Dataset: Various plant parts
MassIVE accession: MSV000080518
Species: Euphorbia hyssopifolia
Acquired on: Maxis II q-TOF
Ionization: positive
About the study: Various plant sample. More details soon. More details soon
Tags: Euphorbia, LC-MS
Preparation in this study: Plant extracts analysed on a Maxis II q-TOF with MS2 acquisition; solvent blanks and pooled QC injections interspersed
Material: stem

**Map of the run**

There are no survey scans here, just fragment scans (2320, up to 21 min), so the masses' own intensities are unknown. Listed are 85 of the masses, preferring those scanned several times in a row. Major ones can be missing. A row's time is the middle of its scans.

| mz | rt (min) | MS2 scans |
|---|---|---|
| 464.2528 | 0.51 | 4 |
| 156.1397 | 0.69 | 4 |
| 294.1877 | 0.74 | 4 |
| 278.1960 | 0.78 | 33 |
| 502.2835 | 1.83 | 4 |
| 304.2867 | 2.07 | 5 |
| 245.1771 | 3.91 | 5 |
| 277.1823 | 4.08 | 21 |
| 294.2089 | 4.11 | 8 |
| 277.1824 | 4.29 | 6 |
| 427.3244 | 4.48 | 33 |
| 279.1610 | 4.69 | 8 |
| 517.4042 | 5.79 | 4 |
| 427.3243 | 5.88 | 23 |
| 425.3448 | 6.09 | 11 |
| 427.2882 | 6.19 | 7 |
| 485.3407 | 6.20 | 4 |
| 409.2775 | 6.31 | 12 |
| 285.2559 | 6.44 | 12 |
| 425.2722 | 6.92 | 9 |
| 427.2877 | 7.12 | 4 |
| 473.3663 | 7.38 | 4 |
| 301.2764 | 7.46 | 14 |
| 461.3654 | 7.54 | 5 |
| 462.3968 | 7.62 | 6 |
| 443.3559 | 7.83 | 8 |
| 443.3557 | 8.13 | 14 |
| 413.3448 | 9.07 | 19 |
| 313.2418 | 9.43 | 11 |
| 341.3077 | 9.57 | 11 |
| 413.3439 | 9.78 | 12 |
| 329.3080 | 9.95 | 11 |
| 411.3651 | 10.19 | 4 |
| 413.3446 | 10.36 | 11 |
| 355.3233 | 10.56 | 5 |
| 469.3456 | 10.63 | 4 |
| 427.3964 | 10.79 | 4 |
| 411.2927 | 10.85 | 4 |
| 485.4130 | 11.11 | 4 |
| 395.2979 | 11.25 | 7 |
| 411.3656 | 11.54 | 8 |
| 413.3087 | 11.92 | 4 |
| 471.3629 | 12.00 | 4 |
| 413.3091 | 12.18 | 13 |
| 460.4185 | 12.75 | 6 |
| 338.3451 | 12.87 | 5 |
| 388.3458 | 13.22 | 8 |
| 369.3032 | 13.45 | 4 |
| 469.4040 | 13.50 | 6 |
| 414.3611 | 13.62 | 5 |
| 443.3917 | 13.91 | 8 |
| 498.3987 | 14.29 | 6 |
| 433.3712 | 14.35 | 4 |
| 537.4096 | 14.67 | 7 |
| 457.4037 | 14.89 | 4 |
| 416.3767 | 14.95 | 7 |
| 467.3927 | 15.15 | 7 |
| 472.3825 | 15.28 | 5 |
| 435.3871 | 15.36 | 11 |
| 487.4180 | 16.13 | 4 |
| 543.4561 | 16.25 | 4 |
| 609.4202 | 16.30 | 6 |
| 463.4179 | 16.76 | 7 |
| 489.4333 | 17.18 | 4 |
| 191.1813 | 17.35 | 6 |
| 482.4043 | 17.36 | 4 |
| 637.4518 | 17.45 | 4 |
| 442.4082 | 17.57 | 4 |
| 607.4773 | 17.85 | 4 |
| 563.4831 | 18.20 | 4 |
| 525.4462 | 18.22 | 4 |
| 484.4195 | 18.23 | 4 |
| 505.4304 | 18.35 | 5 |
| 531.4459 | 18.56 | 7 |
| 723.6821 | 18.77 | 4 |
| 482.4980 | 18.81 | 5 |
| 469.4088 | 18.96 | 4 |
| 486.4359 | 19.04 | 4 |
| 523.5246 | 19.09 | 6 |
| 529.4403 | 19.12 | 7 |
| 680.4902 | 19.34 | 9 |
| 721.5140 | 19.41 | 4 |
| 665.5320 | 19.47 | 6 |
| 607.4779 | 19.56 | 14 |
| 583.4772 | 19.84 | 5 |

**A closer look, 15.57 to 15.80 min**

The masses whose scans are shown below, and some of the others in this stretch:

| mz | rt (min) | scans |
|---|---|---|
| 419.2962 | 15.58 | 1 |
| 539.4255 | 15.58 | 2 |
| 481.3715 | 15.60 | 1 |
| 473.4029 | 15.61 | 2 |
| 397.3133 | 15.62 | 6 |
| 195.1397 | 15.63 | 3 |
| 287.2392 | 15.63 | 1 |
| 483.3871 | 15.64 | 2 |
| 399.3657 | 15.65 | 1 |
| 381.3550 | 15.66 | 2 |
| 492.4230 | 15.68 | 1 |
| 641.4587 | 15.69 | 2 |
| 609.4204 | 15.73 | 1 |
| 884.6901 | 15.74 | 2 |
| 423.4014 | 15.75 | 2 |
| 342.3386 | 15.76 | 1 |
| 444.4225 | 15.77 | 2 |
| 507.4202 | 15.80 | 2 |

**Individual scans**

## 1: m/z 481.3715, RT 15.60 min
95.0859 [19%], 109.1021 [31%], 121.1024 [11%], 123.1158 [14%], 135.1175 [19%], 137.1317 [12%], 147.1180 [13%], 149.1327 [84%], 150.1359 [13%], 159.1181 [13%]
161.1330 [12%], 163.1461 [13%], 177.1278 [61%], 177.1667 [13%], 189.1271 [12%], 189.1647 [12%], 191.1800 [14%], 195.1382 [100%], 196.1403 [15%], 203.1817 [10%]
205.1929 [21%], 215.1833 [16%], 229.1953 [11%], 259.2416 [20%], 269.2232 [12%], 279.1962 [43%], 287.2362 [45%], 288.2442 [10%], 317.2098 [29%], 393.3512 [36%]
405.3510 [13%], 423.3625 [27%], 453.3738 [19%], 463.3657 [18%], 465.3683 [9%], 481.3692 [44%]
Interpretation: Tentative composition C32H49O3+. Confidence 0.86.
Annotated peaks:
  481.3692 precursor
  453.3738 C31H49O2+ (loss of CO)
  423.3625 C30H47O+ (loss of C2H2O2)
  405.3510 C30H45+ (loss of C2H4O3)
  393.3512 C29H45+ (loss of C3H4O3)
  317.2098 C20H29O3+ (loss of C12H20)
  288.2442 C20H32O+•
  287.2362 C20H31O+ (loss of C12H18O2)
  279.1962 C17H27O3+
  259.2416 C19H31+
  229.1953 C17H25+
  195.1382 C12H19O2+
  191.1800 C14H23+
  189.1647 C14H21+
  189.1271 C13H17O+
  177.1278 C12H17O+
  161.1330 C12H17+
  137.1317 C10H17+
  109.1021 C8H13+
  95.0859 C7H11+

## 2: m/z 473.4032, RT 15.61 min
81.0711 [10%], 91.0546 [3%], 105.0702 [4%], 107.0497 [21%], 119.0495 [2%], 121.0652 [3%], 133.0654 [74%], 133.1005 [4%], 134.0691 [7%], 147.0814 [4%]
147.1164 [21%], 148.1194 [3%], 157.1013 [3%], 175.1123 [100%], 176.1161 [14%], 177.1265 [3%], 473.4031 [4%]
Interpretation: The ion is C31H53O3+. Confidence 0.99.
Annotated peaks:
  473.4031 precursor
  175.1123 C12H15O+
  133.0654 C9H9O+
  107.0497 C7H7O+
  105.0702 C8H9+

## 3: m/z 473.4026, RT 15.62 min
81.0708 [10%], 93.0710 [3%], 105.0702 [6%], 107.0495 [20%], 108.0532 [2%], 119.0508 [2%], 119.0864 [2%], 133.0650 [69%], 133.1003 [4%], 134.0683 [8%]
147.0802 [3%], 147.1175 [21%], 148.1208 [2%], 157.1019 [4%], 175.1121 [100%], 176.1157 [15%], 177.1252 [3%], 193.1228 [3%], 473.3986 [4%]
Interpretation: The ion is C31H53O3+. Confidence 0.99.
Annotated peaks:
  473.3986 precursor
  175.1121 C12H15O+
  157.1019 C12H13+
  133.0650 C9H9O+
  107.0495 C7H7O+
  105.0702 C8H9+
  81.0708 C6H9+

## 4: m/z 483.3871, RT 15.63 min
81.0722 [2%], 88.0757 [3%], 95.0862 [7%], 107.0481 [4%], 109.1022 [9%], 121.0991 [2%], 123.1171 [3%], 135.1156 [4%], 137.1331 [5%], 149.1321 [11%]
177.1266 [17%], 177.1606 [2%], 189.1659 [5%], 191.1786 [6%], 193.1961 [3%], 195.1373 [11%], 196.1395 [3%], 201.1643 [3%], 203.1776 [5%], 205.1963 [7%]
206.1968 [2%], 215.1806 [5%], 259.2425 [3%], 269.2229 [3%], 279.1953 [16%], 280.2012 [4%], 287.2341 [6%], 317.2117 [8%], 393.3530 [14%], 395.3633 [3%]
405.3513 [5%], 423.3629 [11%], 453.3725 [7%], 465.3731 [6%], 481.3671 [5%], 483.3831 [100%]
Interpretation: Ion C32H51O3+, likely [M+H]+ of C32H50O3; structure open. Confidence 0.74. Class: Prenol lipids.
Annotated peaks:
  483.3831 precursor
  465.3731 C32H49O2+ (loss of H2O)
  453.3725 C31H49O2+ (loss of CH2O)
  423.3629 C30H47O+ (loss of C2H4O2)
  405.3513 C30H45+ (loss of C2H6O3)
  393.3530 C29H45+ (loss of C3H6O3)
  317.2117 C20H29O3+ (loss of C12H22)
  279.1953 C17H27O3+
  259.2425 C19H31+
  201.1643 C15H21+
  195.1373 C12H19O2+
  191.1786 C14H23+
  177.1266 C12H17O+
  137.1331 C10H17+
  95.0862 C7H11+

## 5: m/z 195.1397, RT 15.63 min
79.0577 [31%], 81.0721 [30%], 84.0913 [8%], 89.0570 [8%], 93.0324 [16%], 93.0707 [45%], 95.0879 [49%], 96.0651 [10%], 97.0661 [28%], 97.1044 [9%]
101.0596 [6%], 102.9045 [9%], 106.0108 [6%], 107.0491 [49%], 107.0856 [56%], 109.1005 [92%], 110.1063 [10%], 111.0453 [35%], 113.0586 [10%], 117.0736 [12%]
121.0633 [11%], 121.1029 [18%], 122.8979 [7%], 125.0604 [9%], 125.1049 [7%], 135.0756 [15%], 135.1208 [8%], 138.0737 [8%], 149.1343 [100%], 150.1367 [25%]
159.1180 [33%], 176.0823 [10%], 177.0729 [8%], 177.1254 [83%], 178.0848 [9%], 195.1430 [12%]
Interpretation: The ion is C12H19O2+. A better scan would help confirm this.

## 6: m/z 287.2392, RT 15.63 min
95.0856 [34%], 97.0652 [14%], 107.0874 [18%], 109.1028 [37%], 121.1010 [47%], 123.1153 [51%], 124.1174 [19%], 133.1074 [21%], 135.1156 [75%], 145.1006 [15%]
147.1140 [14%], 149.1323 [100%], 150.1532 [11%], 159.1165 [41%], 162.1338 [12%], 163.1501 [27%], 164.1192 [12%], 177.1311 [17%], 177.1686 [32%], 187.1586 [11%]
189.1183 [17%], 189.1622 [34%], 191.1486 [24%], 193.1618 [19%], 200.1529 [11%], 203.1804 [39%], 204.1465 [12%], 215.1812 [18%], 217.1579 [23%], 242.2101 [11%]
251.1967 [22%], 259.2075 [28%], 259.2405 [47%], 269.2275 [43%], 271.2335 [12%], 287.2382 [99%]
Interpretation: The ion is C20H31O+.

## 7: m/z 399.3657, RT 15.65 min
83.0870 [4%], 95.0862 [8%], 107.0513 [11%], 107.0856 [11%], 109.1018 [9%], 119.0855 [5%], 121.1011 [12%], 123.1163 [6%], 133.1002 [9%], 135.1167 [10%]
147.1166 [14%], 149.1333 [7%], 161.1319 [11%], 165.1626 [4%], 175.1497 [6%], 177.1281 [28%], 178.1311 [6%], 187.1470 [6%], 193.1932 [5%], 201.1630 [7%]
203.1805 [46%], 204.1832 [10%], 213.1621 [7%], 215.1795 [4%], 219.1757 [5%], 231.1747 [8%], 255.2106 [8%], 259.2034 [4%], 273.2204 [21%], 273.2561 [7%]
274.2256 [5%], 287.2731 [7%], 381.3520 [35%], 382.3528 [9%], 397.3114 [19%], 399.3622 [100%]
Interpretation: Ion C28H47O+, likely [M+H]+ of C28H46O; structure open. Confidence 0.86. Class: Steroids and steroid derivatives.
Chance of each structure for C28H46O [M+H]+:
  0.21 22-Dihydroergocalciferol, C=C1CCC(O)CC1=CC=C1CCCC2(C)C1CCC2C(C)CCC(C)C(C)C
  0.13 ergost-7-en-3-one, CC(C)C(C)CCC(C)C1CCC2C3=CCC4CC(=O)CCC4(C)C3CCC21C
  0.04 CCC(C)CCCC(C)C1CCC2C3=CCC4CC(=O)CCC4(C)C3CCC21C
  0.62 none of these
Annotated peaks:
  399.3622 precursor
  381.3520 C28H45+ (loss of H2O)
  287.2731 C21H35+ (loss of C7H12O)
  273.2204 C19H29O+ (loss of C9H18)
  255.2106 C19H27+ (loss of C9H20O)
  231.1747 C16H23O+ (loss of C12H24)
  215.1795 C16H23+ (loss of C12H24O)
  201.1630 C15H21+ (loss of C13H26O)
  177.1281 C12H17O+
  161.1319 C12H17+
  133.1002 C10H13+
  119.0855 C9H11+
  109.1018 C8H13+
  107.0856 C8H11+
  95.0862 C7H11+

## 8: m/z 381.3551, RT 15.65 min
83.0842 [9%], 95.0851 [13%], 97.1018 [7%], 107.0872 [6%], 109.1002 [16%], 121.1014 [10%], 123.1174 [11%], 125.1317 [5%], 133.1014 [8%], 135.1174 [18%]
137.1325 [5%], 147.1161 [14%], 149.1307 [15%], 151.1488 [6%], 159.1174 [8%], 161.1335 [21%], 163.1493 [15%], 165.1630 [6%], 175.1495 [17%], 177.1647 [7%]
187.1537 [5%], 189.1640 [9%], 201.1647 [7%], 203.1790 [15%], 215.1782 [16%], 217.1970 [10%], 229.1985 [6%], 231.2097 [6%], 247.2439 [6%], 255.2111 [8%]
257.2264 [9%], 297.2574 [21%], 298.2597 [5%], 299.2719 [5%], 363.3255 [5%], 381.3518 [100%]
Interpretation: Appears at about the same time as scan 7, and together they fit one molecule, C28H46O, as [M+H]+ there and [M+H-H2O]+ here. So this ion is probably C28H45+.
Chance of each structure:
  0.07 24-Methylenecholesterol, C=C(CCC(C)C1CCC2C3CC=C4CC(O)CCC4(C)C3CCC12C)C(C)C as [M+H-H2O]+
  0.04 CC(CC1=CCCCC1)C1CCC2C3CC=C4CCCCC4(C)C3CCC12C as [M+H]+
  0.03 CC(C=CC(C)C(C)C)=C1CCC2C3CC=C4CCCCC4(C)C3CCC12C as [M+H]+
  0.03 CCC(C)(O)CCCC(C)C1CCC2C3CC=C4CC(O)CCC4(C)C3CCC12C as [M+H-2H2O]+
  0.83 none of these
Annotated peaks:
  381.3518 precursor
  299.2719 C22H35+ (loss of C6H10)
  297.2574 C22H33+ (loss of C6H12)
  257.2264 C19H29+ (loss of C9H16)
  255.2111 C19H27+ (loss of C9H18)
  231.2097 C17H27+ (loss of C11H18)
  201.1647 C15H21+ (loss of C13H24)
  189.1640 C14H21+ (loss of C14H24)
  177.1647 C13H21+
  165.1630 C12H21+
  159.1174 C12H15+
  151.1488 C11H19+
  137.1325 C10H17+
  133.1014 C10H13+
  125.1317 C9H17+
  109.1002 C8H13+
  97.1018 C7H13+
  95.0851 C7H11+

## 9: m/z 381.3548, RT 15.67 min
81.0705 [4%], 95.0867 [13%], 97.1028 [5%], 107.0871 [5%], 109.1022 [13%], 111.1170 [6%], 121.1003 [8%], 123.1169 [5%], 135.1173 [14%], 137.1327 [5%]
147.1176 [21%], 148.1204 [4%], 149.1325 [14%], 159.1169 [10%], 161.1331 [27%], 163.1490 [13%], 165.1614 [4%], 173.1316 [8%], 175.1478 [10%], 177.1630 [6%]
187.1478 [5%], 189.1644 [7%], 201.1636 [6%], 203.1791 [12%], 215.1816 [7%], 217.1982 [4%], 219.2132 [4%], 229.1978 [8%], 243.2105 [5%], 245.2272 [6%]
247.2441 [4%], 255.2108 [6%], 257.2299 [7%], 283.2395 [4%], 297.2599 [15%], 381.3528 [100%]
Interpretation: Comes out with scan 7, and the two masses fit one molecule, C28H46O, as [M+H]+ there and [M+H-H2O]+ here. That would make the ion C28H45+.
Chance of each structure:
  0.07 24-Methylenecholesterol, C=C(CCC(C)C1CCC2C3CC=C4CC(O)CCC4(C)C3CCC12C)C(C)C as [M+H-H2O]+
  0.04 CC(CC1=CCCCC1)C1CCC2C3CC=C4CCCCC4(C)C3CCC12C as [M+H]+
  0.03 CC(C=CC(C)C(C)C)=C1CCC2C3CC=C4CCCCC4(C)C3CCC12C as [M+H]+
  0.03 CCC(C)(O)CCCC(C)C1CCC2C3CC=C4CC(O)CCC4(C)C3CCC12C as [M+H-2H2O]+
  0.83 none of these
Annotated peaks:
  381.3528 precursor
  255.2108 C19H27+ (loss of C9H18)
  245.2272 C18H29+ (loss of C10H16)
  243.2105 C18H27+ (loss of C10H18)
  201.1636 C15H21+ (loss of C13H24)
  189.1644 C14H21+ (loss of C14H24)
  187.1478 C14H19+ (loss of C14H26)
  177.1630 C13H21+
  175.1478 C13H19+
  173.1316 C13H17+
  161.1331 C12H17+
  159.1169 C12H15+
  137.1327 C10H17+
  111.1170 C8H15+
  81.0705 C6H9+

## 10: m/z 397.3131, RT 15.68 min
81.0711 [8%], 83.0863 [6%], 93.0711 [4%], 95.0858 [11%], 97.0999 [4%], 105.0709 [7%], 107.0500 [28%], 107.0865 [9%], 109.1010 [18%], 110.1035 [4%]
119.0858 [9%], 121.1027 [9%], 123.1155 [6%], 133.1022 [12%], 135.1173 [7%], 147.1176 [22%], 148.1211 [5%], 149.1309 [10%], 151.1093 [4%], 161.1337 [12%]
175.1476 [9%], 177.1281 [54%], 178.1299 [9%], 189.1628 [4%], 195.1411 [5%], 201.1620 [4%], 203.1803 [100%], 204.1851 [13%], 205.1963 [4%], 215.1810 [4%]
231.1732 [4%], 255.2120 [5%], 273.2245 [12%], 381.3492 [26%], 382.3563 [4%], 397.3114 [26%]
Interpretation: The ion is C27H41O2+. A better scan would help confirm this. Confidence 0.96.
Annotated peaks:
  397.3114 precursor
  231.1732 C16H23O+ (loss of C11H18O)
  189.1628 C14H21+
  177.1281 C12H17O+
  175.1476 C13H19+
  119.0858 C9H11+
  109.1010 C8H13+
  107.0500 C7H7O+
  95.0858 C7H11+
  83.0863 C6H11+

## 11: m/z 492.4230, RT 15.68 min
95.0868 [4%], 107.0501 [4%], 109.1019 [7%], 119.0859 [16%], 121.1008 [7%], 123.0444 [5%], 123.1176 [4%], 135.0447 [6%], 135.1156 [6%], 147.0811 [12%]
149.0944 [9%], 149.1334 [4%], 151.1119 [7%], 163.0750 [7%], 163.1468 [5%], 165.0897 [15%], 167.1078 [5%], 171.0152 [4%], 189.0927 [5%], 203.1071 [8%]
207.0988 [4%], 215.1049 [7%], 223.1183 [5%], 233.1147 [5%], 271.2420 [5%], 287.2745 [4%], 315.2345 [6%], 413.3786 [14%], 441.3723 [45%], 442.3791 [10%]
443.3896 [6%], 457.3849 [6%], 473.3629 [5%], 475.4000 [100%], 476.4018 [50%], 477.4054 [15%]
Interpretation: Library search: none. No confident formula. Fragments with one fitting formula: 151.1119 C10H15O+, 123.0444 C7H7O2+, 119.0859 C9H11+, 109.1019 C8H13+.

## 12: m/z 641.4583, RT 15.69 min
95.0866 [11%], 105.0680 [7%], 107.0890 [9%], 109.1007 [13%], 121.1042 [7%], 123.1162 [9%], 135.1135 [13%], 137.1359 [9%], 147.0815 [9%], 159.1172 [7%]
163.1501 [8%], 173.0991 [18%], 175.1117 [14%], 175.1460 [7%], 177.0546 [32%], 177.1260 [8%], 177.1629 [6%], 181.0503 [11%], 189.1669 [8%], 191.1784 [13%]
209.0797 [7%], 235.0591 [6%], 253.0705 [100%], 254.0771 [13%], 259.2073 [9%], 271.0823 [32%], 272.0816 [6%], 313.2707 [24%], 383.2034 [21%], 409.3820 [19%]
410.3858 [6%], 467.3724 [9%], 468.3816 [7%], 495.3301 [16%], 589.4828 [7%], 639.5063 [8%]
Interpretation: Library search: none. No confident formula. Fragments with one fitting formula: 159.1172 C12H15+, 109.1007 C8H13+.

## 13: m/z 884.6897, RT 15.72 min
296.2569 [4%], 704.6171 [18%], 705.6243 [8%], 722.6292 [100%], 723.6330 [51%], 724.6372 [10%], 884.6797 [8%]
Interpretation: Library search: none. No confident formula. Mass differences fit C6H10O5 to 722.6292, C6H12O6 to 704.6171.

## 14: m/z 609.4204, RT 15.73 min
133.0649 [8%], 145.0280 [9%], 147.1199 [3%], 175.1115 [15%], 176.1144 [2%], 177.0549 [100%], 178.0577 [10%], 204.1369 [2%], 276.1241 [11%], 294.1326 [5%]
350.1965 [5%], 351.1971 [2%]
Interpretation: Ion C38H57O6+, likely [M+H]+ of C38H56O6; structure open. A better scan would help confirm this. Confidence 0.79.
Annotated peaks:
  177.0549 C10H9O3+
  175.1115 C12H15O+
  145.0280 C9H5O2+
  133.0649 C9H9O+

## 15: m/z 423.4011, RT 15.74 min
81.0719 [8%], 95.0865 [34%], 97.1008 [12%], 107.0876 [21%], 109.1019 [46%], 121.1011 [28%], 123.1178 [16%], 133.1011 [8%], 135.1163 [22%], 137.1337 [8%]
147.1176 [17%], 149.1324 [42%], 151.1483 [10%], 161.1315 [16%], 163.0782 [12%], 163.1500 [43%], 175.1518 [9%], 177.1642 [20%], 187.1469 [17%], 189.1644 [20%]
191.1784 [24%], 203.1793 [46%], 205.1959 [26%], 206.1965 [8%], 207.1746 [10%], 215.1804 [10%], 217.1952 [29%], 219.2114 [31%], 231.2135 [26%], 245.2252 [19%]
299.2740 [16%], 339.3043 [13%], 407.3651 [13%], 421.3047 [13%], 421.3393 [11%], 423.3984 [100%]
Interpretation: Tentative composition C31H51+. Confidence 0.81.
Annotated peaks:
  423.3984 precursor
  339.3043 C25H39+ (loss of C6H12)
  299.2740 C22H35+ (loss of C9H16)
  245.2252 C18H29+ (loss of C13H22)
  219.2114 C16H27+
  217.1952 C16H25+
  215.1804 C16H23+
  205.1959 C15H25+
  191.1784 C14H23+
  189.1644 C14H21+
  177.1642 C13H21+
  161.1315 C12H17+
  151.1483 C11H19+
  133.1011 C10H13+
  109.1019 C8H13+
  97.1008 C7H13+
  95.0865 C7H11+

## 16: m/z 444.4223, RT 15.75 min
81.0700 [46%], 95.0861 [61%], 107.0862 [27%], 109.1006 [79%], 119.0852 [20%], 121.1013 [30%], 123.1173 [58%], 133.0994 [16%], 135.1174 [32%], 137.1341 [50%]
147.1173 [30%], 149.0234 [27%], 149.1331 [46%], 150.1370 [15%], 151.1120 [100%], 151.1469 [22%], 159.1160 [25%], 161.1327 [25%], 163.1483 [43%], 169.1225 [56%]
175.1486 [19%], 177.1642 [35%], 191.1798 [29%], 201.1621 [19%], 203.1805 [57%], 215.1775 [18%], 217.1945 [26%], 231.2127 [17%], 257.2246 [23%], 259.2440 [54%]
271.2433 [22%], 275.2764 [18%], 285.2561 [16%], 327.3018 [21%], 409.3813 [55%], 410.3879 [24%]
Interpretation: The ion is C30H54NO+. Confidence 1.00.
Annotated peaks:
  409.3813 C30H49+ (loss of H2O + NH3)
  271.2433 C20H31+ (loss of C10H23NO)
  217.1945 C16H25+
  191.1798 C14H23+
  177.1642 C13H21+
  175.1486 C13H19+
  161.1327 C12H17+
  159.1160 C12H15+
  151.1120 C10H15O+
  119.0852 C9H11+
  109.1006 C8H13+
  107.0862 C8H11+
  95.0861 C7H11+
  81.0700 C6H9+

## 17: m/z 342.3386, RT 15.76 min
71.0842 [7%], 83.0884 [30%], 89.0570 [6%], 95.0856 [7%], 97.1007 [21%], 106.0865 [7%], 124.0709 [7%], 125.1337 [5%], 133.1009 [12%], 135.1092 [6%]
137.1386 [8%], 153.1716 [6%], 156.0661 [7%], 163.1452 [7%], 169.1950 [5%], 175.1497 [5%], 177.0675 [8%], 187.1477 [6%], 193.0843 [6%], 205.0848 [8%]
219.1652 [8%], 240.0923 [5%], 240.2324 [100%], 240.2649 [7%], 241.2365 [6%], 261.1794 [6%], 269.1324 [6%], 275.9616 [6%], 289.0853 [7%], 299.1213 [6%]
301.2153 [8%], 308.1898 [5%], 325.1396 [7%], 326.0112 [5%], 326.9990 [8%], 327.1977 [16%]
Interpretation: Tentative composition C21H44NO2+. Confidence 0.58.
Annotated peaks:
  240.2324 C15H30NO+ (loss of C6H14O)
  169.1950 C12H25+ (loss of C9H19NO2)
  133.1009 C10H13+
  106.0865 C4H12NO2+
  97.1007 C7H13+
  95.0856 C7H11+

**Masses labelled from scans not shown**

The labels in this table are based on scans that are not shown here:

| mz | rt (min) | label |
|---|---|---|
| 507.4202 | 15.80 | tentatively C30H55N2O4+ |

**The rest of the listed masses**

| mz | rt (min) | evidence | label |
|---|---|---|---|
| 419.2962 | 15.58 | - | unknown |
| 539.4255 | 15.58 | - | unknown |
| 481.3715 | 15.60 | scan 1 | tentatively C32H49O3+ |
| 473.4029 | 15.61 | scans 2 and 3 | C31H53O3+ |
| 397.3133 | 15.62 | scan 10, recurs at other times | probably C27H41O2+ (perhaps background, or a peak's tail) |
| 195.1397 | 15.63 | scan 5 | probably C12H19O2+ |
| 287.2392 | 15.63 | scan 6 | probably C20H31O+ |
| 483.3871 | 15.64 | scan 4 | probably C32H50O3 [M+H]+ |
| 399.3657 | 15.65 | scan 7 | probably C28H46O [M+H]+ |
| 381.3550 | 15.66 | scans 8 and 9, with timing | probably [M+H-H2O]+ of the molecule that gives 399.3657 (C28H46O) |
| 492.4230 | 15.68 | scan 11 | unknown |
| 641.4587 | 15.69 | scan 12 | unknown |
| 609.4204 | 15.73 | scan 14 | probably C38H56O6 [M+H]+ |
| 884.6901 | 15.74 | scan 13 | unknown |
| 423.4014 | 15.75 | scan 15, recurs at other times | tentatively C31H51+ (perhaps background, or a peak's tail) |
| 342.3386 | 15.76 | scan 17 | tentatively C21H44NO2+ |
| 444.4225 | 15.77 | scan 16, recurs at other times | C30H54NO+ (perhaps background, or a peak's tail) |

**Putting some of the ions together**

- At 15.65 min, 2 masses probably come from one molecule, C28H46O: 399.3657 [M+H]+ and 381.3550 [M+H-H2O]+.